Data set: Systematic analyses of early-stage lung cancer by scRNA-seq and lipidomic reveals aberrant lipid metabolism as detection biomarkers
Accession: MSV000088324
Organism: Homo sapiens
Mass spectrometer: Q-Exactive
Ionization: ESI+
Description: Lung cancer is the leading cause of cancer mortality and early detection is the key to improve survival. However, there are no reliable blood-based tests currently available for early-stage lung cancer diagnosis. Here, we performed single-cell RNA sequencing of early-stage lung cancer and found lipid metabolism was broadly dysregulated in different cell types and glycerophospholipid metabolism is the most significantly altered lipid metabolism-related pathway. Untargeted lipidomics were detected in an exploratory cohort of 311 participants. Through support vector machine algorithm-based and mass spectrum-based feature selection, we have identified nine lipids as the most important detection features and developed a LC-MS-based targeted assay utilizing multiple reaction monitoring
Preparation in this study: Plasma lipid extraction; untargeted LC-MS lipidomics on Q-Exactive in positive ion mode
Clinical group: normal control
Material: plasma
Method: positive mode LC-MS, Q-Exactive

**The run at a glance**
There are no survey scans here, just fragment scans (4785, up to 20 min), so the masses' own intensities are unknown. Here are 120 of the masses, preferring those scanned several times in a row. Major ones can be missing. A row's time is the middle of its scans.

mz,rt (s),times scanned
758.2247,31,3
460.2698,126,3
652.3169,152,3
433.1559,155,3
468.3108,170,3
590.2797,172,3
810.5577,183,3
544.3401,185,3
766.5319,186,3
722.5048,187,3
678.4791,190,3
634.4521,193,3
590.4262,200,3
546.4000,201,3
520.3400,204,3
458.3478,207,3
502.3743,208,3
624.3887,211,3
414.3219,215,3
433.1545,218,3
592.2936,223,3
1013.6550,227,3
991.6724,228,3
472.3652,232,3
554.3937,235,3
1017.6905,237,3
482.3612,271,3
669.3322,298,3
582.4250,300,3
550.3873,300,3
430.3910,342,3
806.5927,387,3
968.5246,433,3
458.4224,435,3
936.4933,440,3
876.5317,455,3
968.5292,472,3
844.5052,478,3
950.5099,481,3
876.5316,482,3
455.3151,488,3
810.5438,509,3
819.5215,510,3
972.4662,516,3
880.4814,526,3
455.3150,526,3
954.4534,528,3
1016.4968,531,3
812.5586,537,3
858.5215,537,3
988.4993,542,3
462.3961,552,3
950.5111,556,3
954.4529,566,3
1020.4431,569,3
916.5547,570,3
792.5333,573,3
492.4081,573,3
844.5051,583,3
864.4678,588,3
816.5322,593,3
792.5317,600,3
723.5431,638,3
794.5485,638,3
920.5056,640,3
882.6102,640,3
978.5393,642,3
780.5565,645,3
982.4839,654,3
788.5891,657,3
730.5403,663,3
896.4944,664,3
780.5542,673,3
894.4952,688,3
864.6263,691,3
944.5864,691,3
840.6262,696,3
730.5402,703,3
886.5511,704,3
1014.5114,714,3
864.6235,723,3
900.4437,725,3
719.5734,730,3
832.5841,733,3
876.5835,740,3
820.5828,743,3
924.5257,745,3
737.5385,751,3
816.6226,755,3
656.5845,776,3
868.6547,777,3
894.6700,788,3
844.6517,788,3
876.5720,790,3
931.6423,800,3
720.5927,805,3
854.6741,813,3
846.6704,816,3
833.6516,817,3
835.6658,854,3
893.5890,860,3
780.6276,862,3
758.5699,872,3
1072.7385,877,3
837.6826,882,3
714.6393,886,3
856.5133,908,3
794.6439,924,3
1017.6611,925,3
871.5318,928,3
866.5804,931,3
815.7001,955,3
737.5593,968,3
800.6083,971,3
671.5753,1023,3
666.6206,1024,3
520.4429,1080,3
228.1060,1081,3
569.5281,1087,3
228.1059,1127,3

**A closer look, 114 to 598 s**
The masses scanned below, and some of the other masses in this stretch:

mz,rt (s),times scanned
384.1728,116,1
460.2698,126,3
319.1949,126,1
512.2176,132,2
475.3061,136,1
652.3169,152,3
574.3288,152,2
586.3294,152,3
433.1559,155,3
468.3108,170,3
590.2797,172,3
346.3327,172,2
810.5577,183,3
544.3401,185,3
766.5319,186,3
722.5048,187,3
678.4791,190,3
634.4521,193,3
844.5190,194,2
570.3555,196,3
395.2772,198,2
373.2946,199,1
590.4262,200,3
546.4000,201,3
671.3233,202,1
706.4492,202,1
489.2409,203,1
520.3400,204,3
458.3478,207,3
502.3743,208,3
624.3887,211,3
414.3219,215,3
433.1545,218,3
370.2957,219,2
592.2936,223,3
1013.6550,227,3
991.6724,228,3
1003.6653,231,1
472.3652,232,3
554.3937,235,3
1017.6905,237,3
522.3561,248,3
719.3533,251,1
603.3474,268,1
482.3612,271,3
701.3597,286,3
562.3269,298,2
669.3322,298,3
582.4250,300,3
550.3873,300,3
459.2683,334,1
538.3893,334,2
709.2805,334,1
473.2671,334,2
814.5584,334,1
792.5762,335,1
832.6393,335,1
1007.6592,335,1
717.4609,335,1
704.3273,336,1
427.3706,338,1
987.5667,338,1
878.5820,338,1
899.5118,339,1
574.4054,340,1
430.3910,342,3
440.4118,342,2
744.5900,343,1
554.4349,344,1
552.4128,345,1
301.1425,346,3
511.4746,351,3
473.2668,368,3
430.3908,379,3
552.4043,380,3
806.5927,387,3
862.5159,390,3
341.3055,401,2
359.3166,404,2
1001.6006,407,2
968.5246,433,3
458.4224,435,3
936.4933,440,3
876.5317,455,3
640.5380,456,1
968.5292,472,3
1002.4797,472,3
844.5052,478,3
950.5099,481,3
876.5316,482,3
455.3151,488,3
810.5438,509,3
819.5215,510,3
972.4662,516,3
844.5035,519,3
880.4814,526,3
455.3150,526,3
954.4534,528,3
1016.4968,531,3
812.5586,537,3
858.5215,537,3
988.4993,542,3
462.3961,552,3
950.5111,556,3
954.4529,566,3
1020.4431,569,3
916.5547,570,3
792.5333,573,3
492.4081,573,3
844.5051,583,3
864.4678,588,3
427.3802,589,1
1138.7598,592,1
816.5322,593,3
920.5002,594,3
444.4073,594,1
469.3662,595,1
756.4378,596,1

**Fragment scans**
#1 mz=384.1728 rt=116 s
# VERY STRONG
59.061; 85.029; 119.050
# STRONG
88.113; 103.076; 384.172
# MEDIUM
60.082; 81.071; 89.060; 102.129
Fragments with one fitting formula: 102.129 C6H16N+, 89.060 C4H9O2+, 88.113 C5H14N+, 85.029 C4H5O2+, 81.071 C6H9+, 60.082 C3H10N+, 59.061 C2H7N2+. Often a marker: 85.029 (the acylcarnitine marker); isomers are possible. Formula: undetermined. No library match.

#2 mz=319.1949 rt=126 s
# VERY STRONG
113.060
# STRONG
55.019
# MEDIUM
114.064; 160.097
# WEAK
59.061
Fragments with one fitting formula: 55.019 C3H3O+. Ranked ion formulas (unconfirmed): C16H31O4S+ 0.21. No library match.

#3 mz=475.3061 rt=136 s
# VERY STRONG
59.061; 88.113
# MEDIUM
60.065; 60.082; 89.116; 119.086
Fragments with one fitting formula: 119.086 C9H11+, 88.113 C5H14N+, 59.061 C2H7N2+. Formula: undetermined. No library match.

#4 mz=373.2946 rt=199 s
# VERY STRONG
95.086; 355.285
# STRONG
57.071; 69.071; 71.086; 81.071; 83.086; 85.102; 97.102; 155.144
Lipid MG 18:1;O (C21H40O5, [M+H]+); chains and positions are not fixed.
Peak assignments: 57.071 = C4H9+ | 69.071 = C5H9+ | 71.086 = C5H11+ | 81.071 = C6H9+ | 83.086 = C6H11+ | 85.102 = C6H13+ | 95.086 = C7H11+ | 97.102 = C7H13+ | 155.144 = C10H19O+ | 355.285 = C21H39O4+ loss of H2O

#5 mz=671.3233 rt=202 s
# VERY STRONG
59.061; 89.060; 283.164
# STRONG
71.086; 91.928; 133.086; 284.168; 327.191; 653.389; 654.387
Fragments with one fitting formula: 89.060 C4H9O2+, 71.086 C5H11+, 59.061 C2H7N2+. Often a marker: 89.060 (polyethylene glycol unit); isomers are possible. Formula: undetermined. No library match.

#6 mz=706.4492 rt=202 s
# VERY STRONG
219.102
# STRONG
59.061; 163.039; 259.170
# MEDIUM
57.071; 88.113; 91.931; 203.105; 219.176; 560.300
Fragments with one fitting formula: 88.113 C5H14N+, 59.061 C2H7N2+, 57.071 C4H9+. Formula: undetermined. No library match.

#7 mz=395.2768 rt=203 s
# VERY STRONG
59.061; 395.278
Elutes with scan 4, and the two masses fit one molecule, C21H40O5, as [M+H]+ there and [M+Na]+ here. So this ion is probably C21H40NaO5+.

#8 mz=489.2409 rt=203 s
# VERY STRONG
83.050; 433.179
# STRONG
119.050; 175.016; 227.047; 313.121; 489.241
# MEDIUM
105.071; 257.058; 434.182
Best ion formula, uncertain: C22H43KO7P+. Another ion of the same compound would help confirm this.
Peak assignments: 83.050 = C5H7O+ | 105.071 = C8H9+ | 119.050 = C8H7O+ | 433.179 = C18H35KO7P+ loss of C4H8 | 489.241 = precursor

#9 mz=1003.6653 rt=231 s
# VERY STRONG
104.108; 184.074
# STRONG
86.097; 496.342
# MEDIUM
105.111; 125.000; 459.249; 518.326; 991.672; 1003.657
Fragments with one fitting formula: 104.108 C5H14NO+, 86.097 C5H12N+. Often a marker: 104.108 (choline); isomers are possible. Formula: undetermined. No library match.

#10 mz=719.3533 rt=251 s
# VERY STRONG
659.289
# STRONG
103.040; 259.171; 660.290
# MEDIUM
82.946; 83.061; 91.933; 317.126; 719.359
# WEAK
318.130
Fragments with one fitting formula: 103.040 C4H7O3+, 83.061 C4H7N2+. Formula: undetermined. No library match.

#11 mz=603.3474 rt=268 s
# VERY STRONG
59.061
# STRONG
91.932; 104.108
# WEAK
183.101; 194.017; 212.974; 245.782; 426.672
Fragments with one fitting formula: 104.108 C5H14NO+, 59.061 C2H7N2+. Often a marker: 104.108 (choline); isomers are possible. Formula: undetermined. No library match.

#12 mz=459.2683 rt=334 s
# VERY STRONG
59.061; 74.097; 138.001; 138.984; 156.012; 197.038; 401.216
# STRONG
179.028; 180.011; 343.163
Fragments with one fitting formula: 74.097 C4H12N+, 59.061 C2H7N2+. Formula: undetermined. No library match.

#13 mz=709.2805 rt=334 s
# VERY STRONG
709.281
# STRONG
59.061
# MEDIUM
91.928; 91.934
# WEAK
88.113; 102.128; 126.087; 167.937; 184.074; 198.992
Fragments with one fitting formula: 102.128 C6H16N+, 88.113 C5H14N+, 59.061 C2H7N2+. Formula: undetermined. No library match.

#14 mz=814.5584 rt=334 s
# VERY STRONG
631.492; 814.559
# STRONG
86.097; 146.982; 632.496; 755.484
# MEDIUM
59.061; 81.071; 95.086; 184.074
Likely the lipid PC 34:1;O2 (C42H82NO10P, [M+Na]+).
Peak assignments: 81.071 = C6H9+ | 86.097 = C5H12N+ | 95.086 = C7H11+ | 146.982 = C2H5NaO4P+ | 755.484 = C39H73NaO10P+ loss of C3H9N | 814.559 = precursor

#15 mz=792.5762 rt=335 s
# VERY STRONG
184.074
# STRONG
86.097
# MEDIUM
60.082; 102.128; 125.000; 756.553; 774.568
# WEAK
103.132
Appears at about the same time as scan 14, and together they fit one molecule, C42H82NO10P, as [M+Na]+ there and [M+H]+ here. Lipid PC 34:1;O2 (C42H82NO10P, [M+H]+); chains and positions are not fixed.
Peak assignments: 60.082 = C3H10N+ | 86.097 = C5H12N+ | 102.128 = C6H16N+ | 125.000 = C2H6O4P+ | 756.553 = C42H79NO8P+ loss of 2 H2O | 774.568 = C42H81NO9P+ loss of H2O

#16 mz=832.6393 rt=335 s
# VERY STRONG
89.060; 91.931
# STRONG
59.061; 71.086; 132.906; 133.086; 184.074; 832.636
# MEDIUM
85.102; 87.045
Likely CCCCCCCCCCCCCCCCOCCOCCOCCOCCOCCOCCOCCOCCOCCOCCOCCOCCOCCO or a close isomer (C42H86O14, [M+NH4]+).
Peak assignments: 71.086 = C5H11+ | 85.102 = C6H13+ | 87.045 = C4H7O2+ | 89.060 = C4H9O2+ | 133.086 = C6H13O3+ | 832.636 = precursor

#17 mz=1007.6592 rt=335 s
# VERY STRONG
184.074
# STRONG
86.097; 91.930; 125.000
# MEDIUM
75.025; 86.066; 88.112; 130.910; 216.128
Fragments with one fitting formula: 88.112 C5H14N+, 86.097 C5H12N+. Formula: undetermined. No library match.

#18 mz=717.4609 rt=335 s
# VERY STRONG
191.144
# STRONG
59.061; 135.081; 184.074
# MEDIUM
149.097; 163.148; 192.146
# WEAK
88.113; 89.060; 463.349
[M+NH4]+ of C42H57N3O6, probably Antioxidant TH-1790, Cc1cc(C(C)(C)C)c(O)c(C)c1Cn1c(=O)n(Cc2c(C)cc(C(C)(C)C)c(O)c2C)c(=O)n(Cc2c(C)cc(C(C)(C)C)c(O)c2C)c1=O.
Candidates for C42H57N3O6 [M+NH4]+, with the chance of each: Antioxidant TH-1790, Cc1cc(C(C)(C)C)c(O)c(C)c1Cn1c(=O)n(Cc2c(C)cc(C(C)(C)C)c(O)c2C)c(=O)n(Cc2c(C)cc(C(C)(C)C)c(O)c2C)c1=O (0.79) | not listed (0.21)
Peak assignments: 59.061 = C2H7N2+ | 135.081 = C9H11O+ | 149.097 = C10H13O+ | 163.148 = C12H19+ | 191.144 = C13H19O+ (*Cc1c(C)cc(C(C)(C)C)c(O)c1C)

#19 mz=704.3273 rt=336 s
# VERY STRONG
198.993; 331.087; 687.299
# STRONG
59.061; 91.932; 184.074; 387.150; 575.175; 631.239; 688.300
Losses from the precursor: NH3 to 687.299. Fragments with one fitting formula: 59.061 C2H7N2+. Ranked ion formulas (unconfirmed): C28H54N3O15S+ 0.08. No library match.

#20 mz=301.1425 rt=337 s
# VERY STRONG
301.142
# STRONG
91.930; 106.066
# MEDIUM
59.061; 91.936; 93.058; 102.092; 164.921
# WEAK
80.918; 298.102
Fragments with one fitting formula: 106.066 C7H8N+, 59.061 C2H7N2+. Formula: undetermined. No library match.

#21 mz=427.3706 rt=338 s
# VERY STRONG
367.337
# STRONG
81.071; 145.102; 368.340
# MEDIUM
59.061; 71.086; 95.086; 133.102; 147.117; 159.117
Fragments with one fitting formula: 95.086 C7H11+, 81.071 C6H9+, 71.086 C5H11+, 59.061 C2H7N2+. Ranked ion formulas (unconfirmed): C28H47N2O+ 0.10. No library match.

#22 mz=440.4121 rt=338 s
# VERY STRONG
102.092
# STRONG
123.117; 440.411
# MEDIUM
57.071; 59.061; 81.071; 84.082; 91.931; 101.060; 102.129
Ranked ion formulas (unconfirmed): C27H54NO3+ 0.58. The first would be C27H53NO3 as [M+H]+. Under C27H54NO3+: fragment formulas: 123.117 C9H15+, 102.129 C6H16N+, 102.092 C5H12NO+, 101.060 C5H9O2+, 84.082 C5H10N+, 81.071 C6H9+, 57.071 C4H9+. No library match. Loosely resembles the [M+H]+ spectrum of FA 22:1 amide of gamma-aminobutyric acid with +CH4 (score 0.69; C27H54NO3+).

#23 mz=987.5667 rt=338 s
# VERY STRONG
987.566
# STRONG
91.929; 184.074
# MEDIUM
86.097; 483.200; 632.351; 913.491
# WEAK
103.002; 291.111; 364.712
Fragments with one fitting formula: 103.002 C3H3O4+, 86.097 C5H12N+. Formula: undetermined. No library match.

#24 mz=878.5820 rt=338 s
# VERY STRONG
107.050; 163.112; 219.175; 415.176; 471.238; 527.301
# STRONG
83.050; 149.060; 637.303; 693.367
Likely formula C52H76O10 ([M+NH4]+, ion C52H80NO10+).
Peak assignments: 83.050 = C5H7O+ | 107.050 = C7H7O+ | 149.060 = C9H9O2+ | 163.112 = C11H15O+ | 219.175 = C15H23O+ | 415.176 = C23H27O7+ | 527.301 = C31H43O7+ | 637.303 = C36H45O10+ | 693.367 = C40H53O10+ loss of C12H27N

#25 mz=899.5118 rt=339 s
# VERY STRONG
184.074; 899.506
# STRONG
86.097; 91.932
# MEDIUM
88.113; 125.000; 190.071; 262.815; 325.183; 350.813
Comes out with scan 24, and together they fit one molecule, C52H76O10, as [M+NH4]+ there and [M+K]+ here. Going by this scan only: Fragments with one fitting formula: 88.113 C5H14N+, 86.097 C5H12N+. Formula: undetermined. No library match.

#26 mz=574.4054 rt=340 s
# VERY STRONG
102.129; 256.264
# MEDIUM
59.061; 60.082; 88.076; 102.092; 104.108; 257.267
Fragments with one fitting formula: 104.108 C5H14NO+, 102.129 C6H16N+, 88.076 C4H10NO+, 59.061 C2H7N2+. Formula: undetermined. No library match.

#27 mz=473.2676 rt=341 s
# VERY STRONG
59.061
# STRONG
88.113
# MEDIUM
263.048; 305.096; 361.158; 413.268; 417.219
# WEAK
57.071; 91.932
Fragments with one fitting formula: 88.113 C5H14N+, 59.061 C2H7N2+. Formula: undetermined. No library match.

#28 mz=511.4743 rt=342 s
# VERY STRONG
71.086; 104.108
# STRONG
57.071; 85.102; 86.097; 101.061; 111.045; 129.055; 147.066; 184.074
Fragments with one fitting formula: 104.108 C5H14NO+, 86.097 C5H12N+, 85.102 C6H13+, 71.086 C5H11+, 57.071 C4H9+. Often a marker: 104.108 (choline); isomers are possible. Formula: undetermined. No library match.

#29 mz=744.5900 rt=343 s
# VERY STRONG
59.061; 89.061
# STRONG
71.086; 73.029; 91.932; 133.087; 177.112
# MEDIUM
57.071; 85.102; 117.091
Fragments with one fitting formula: 89.061 C4H9O2+, 85.102 C6H13+, 73.029 C3H5O2+, 71.086 C5H11+, 59.061 C2H7N2+, 57.071 C4H9+. Often a marker: 89.061 (polyethylene glycol unit); isomers are possible. Formula: undetermined. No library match.

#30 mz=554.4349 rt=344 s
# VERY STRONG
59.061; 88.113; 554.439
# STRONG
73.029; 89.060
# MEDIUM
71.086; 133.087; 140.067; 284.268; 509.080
Fragments with one fitting formula: 89.060 C4H9O2+, 88.113 C5H14N+, 73.029 C3H5O2+, 71.086 C5H11+, 59.061 C2H7N2+. Often a marker: 89.060 (polyethylene glycol unit); isomers are possible. Formula: undetermined. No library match.

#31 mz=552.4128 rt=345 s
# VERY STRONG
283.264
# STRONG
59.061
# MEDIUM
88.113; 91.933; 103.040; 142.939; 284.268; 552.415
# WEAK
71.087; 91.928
Likely CCCCCCCCCCCCCCCC(=O)OCCOCCOCCOCCOCCOCC(=O)O or a close isomer (C28H54O9, [M+NH4]+).
Peak assignments: 103.040 = C4H7O3+ | 283.264 = C18H35O2+ | 552.415 = precursor

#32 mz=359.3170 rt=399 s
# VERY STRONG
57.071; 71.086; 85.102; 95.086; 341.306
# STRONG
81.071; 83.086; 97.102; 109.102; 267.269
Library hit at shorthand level: MG 18:0 | C21H42O4 | [M+H]+. The spectrum gives chain length, not branching or attachment site.
Peak assignments: 57.071 = C4H9+ | 71.086 = C5H11+ | 81.071 = C6H9+ | 83.086 = C6H11+ | 85.102 = C6H13+ | 95.086 = C7H11+ | 97.102 = C7H13+ | 109.102 = C8H13+ | 267.269 = C18H35O+ loss of C3H8O3 | 341.306 = C21H41O3+ loss of H2O

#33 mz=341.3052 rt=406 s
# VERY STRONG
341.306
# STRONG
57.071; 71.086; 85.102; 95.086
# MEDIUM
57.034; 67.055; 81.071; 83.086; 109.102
Appears at about the same time as scan 32, and the two masses fit one molecule, C21H42O4, as [M+H]+ there and [M+H-H2O]+ here. That would make the ion C21H41O3+.
Peak assignments: 57.034 = C3H5O+ | 57.071 = C4H9+ | 67.055 = C5H7+ | 71.086 = C5H11+ | 81.071 = C6H9+ | 83.086 = C6H11+ | 85.102 = C6H13+ | 95.086 = C7H11+ | 109.102 = C8H13+ | 341.306 = precursor

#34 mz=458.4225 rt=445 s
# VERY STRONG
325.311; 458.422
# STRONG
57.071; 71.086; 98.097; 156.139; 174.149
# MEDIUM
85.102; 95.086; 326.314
Ion formula C27H56NO4+; adduct and structure open.
Peak assignments: 57.071 = C4H9+ | 71.086 = C5H11+ | 85.102 = C6H13+ | 95.086 = C7H11+ | 98.097 = C6H12N+ | 156.139 = C9H18NO+ | 174.149 = C9H20NO2+ | 325.311 = C21H41O2+ loss of C6H15NO2 | 458.422 = precursor

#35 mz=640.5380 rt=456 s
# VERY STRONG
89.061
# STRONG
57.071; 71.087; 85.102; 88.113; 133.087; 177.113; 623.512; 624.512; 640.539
Ion formula C34H74NO9+; adduct and structure open. Class: Organooxygen compounds.
Peak assignments: 57.071 = C4H9+ | 71.087 = C5H11+ | 85.102 = C6H13+ | 623.512 = C34H71O9+ loss of NH3 | 624.512 = C33H70NO9+ loss of CH4 | 640.539 = precursor

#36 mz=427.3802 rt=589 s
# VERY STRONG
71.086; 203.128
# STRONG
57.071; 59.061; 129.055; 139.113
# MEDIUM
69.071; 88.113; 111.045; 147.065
Likely formula C26H50O4 ([M+H]+, ion C26H51O4+). Class: Fatty Acyls.
Peak assignments: 57.071 = C4H9+ | 69.071 = C5H9+ | 71.086 = C5H11+ | 111.045 = C6H7O2+ | 129.055 = C6H9O3+ | 139.113 = C9H15O+ | 147.065 = C6H11O4+ | 203.128 = C10H19O4+

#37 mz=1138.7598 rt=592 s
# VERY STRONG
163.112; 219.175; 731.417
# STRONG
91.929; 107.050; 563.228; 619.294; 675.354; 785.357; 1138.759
Best ion formula, uncertain: C69H104NO12+.
Candidates for C69H100O12 [M+NH4]+, with the chance of each: CC(C)(C)c1cc(CCC(=O)OCC(COC(=O)CCc2cc(C(C)(C)C)c(O)c(C(C)(C)C)c2)(COC(=O)CCc2cc(C(C)(C)C)c(O)c(C(C)(C)C)c2)COC(=O)CCc2cc(C(C)(C)C)c(O)c(C(C)(C)C)c2)ccc1O (0.23) | CC(C)(C)c1cc(CCC(=O)OC(OC(=O)CCc2cc(C(C)(C)C)c(O)c(C(C)(C)C)c2)(OC(=O)CCc2cc(C(C)(C)C)c(O)c(C(C)(C)C)c2)OC(=O)CCc2cc(C(C)(C)C)c(O)c(C(C)(C)C)c2)cc(C(C)(C)C)c1O (0.08) | not listed (0.69)
Peak assignments: 107.050 = C7H7O+ | 163.112 = C11H15O+ | 219.175 = C15H23O+ | 675.354 = C40H51O9+ | 731.417 = C44H59O9+ | 785.357 = C45H53O12+ | 1138.759 = precursor

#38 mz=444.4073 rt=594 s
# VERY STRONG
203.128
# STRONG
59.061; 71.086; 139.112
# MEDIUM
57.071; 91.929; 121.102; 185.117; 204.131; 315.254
Likely formula C26H50O4 ([M+NH4]+, ion C26H54NO4+).
Candidates for C26H50O4 [M+NH4]+, with the chance of each: Dioctyl sebacate, CCCCCCCCOC(=O)CCCCCCCCC(=O)OCCCCCCCC (0.13) | bis(2,2,4-trimethylpentyl) decanedioate, CC(C)CC(C)(C)COC(=O)CCCCCCCCC(=O)OCC(C)(C)CC(C)C (0.07) | bis(6-methylheptyl) decanedioate, CC(C)CCCCCOC(=O)CCCCCCCCC(=O)OCCCCCC(C)C (0.06) | bis (2ethylhexyl) sebacate, CCCCC(CC)COC(=O)CCCCCCCCC(=O)OCC(CC)CCCC (0.06) | bis(2-propylpentyl) decanedioate, CCCC(CCC)COC(=O)CCCCCCCCC(=O)OCC(CCC)CCC (0.03) | not listed (0.65)
Peak assignments: 57.071 = C4H9+ | 71.086 = C5H11+ | 121.102 = C9H13+ | 139.112 = C9H15O+ | 185.117 = C10H17O3+ | 203.128 = C10H19O4+ | 315.254 = C18H35O4+ loss of C8H19N

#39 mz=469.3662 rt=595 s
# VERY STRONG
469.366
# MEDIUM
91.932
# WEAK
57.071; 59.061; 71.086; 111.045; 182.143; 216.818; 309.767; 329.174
Fragments with one fitting formula: 71.086 C5H11+, 59.061 C2H7N2+, 57.071 C4H9+. Formula: undetermined. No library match.

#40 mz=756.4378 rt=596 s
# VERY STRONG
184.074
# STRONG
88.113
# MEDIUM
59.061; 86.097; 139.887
Fragments with one fitting formula: 88.113 C5H14N+, 86.097 C5H12N+, 59.061 C2H7N2+. Formula: undetermined. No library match.

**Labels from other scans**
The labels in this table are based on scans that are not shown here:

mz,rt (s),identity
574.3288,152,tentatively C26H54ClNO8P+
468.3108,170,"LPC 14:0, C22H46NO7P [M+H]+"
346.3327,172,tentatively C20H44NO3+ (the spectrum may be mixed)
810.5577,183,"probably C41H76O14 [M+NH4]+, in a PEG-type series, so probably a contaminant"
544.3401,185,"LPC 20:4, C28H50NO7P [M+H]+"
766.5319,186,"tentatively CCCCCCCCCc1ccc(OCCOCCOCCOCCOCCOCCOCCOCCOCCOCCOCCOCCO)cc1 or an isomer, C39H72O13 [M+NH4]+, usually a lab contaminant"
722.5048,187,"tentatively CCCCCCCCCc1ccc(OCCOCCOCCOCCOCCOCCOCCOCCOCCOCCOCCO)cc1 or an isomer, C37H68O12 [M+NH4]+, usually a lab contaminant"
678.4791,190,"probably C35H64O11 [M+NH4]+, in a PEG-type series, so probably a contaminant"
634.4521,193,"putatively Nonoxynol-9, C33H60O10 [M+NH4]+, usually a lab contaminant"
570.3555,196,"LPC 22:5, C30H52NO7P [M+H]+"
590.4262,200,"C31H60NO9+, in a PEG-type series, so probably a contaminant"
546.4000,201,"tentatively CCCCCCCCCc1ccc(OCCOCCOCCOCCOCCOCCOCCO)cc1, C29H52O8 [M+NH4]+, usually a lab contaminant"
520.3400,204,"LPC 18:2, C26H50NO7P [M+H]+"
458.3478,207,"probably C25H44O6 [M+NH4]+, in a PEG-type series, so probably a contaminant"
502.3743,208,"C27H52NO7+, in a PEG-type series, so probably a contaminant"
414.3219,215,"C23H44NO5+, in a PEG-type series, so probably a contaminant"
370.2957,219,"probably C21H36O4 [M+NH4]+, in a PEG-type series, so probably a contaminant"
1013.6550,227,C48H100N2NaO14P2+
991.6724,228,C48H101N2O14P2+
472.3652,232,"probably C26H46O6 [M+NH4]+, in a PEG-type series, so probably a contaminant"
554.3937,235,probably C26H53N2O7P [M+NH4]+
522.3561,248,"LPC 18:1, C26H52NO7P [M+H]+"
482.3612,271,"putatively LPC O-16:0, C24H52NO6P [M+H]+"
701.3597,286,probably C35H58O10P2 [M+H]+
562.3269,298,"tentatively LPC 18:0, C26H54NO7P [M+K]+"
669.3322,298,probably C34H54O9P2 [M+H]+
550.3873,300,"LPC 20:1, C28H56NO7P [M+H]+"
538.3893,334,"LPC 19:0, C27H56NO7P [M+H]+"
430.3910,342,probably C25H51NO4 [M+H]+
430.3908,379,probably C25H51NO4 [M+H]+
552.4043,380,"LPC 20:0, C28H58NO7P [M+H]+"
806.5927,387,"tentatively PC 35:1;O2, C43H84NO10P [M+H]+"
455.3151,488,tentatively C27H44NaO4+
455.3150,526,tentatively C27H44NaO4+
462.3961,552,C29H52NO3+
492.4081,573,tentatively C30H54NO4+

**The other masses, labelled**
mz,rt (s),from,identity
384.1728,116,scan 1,unknown
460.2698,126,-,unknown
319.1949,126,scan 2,unknown
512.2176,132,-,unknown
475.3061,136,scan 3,unknown
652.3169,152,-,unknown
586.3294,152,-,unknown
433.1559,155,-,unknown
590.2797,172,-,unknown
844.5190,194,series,"likely a PEG-type polymer or detergent, one of a series 44.026 Da apart in neutral mass"
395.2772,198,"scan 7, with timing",probably [M+Na]+ of the molecule that gives 373.2946 (MG 18:1;O)
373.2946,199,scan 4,"MG 18:1;O, C21H40O5 [M+H]+"
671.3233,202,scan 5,unknown
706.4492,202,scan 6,unknown
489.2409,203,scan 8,tentatively C22H43KO7P+
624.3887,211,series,"likely a PEG-type polymer or detergent, one of a series 44.026 Da apart in neutral mass"
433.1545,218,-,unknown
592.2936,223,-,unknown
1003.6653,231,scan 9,unknown
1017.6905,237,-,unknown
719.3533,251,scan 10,unknown
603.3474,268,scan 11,unknown
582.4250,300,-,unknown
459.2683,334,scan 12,unknown
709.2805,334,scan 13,unknown
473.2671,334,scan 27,unknown
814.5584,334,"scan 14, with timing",probably [M+Na]+ of the molecule that gives 792.5762 (PC 34:1;O2)
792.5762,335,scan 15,"PC 34:1;O2, C42H82NO10P [M+H]+"
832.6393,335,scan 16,"likely CCCCCCCCCCCCCCCCOCCOCCOCCOCCOCCOCCOCCOCCOCCOCCOCCOCCOCCO or an isomer, C42H86O14 [M+NH4]+, usually a lab contaminant"
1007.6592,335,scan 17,unknown
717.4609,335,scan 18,"likely Antioxidant TH-1790, C42H57N3O6 [M+NH4]+, usually a lab contaminant"
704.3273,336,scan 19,unknown
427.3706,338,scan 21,unknown
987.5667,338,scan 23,unknown
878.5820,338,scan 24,probably C52H76O10 [M+NH4]+
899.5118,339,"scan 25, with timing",probably [M+K]+ of the molecule that gives 878.5820 (C52H76O10)
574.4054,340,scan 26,unknown
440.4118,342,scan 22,unknown
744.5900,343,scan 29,unknown
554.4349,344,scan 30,unknown
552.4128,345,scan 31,"likely CCCCCCCCCCCCCCCC(=O)OCCOCCOCCOCCOCCOCC(=O)O or an isomer, C28H54O9 [M+NH4]+, usually a lab contaminant"
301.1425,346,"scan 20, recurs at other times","unknown (perhaps background, or a peak's tail)"
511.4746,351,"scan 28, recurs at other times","unknown (perhaps background, or a peak's tail)"
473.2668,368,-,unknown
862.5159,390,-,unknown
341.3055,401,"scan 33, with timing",probably [M+H-H2O]+ of the molecule that gives 359.3166 (putatively MG 18:0)
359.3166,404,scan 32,"putatively MG 18:0, C21H42O4 [M+H]+"
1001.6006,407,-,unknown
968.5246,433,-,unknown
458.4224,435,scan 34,C27H56NO4+
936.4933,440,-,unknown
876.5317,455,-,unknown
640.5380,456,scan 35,C34H74NO9+
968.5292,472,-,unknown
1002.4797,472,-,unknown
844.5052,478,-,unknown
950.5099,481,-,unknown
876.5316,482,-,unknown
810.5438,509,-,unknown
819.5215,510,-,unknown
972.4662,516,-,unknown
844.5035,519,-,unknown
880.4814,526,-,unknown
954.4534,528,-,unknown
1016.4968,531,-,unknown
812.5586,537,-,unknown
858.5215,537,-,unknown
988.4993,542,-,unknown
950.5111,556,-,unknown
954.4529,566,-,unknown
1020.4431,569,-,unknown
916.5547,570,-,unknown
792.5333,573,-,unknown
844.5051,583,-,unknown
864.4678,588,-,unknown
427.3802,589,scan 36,probably C26H50O4 [M+H]+
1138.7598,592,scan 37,tentatively C69H104NO12+
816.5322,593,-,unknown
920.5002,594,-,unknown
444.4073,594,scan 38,probably C26H50O4 [M+NH4]+
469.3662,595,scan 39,unknown
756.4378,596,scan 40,unknown

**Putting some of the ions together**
- At 199 s, 2 masses probably come from one molecule, MG 18:1;O (C21H40O5): 373.2946 [M+H]+ and 395.2772 [M+Na]+.
- At 335 s, 2 masses probably come from one molecule, PC 34:1;O2 (C42H82NO10P): 792.5762 [M+H]+ and 814.5584 [M+Na]+.
- At 338 s, 2 masses probably come from one molecule, C52H76O10: 878.5820 [M+NH4]+ and 899.5118 [M+K]+.
- At 404 s, 2 masses probably come from one molecule, putatively MG 18:0 (C21H42O4): 359.3166 [M+H]+ and 341.3055 [M+H-H2O]+.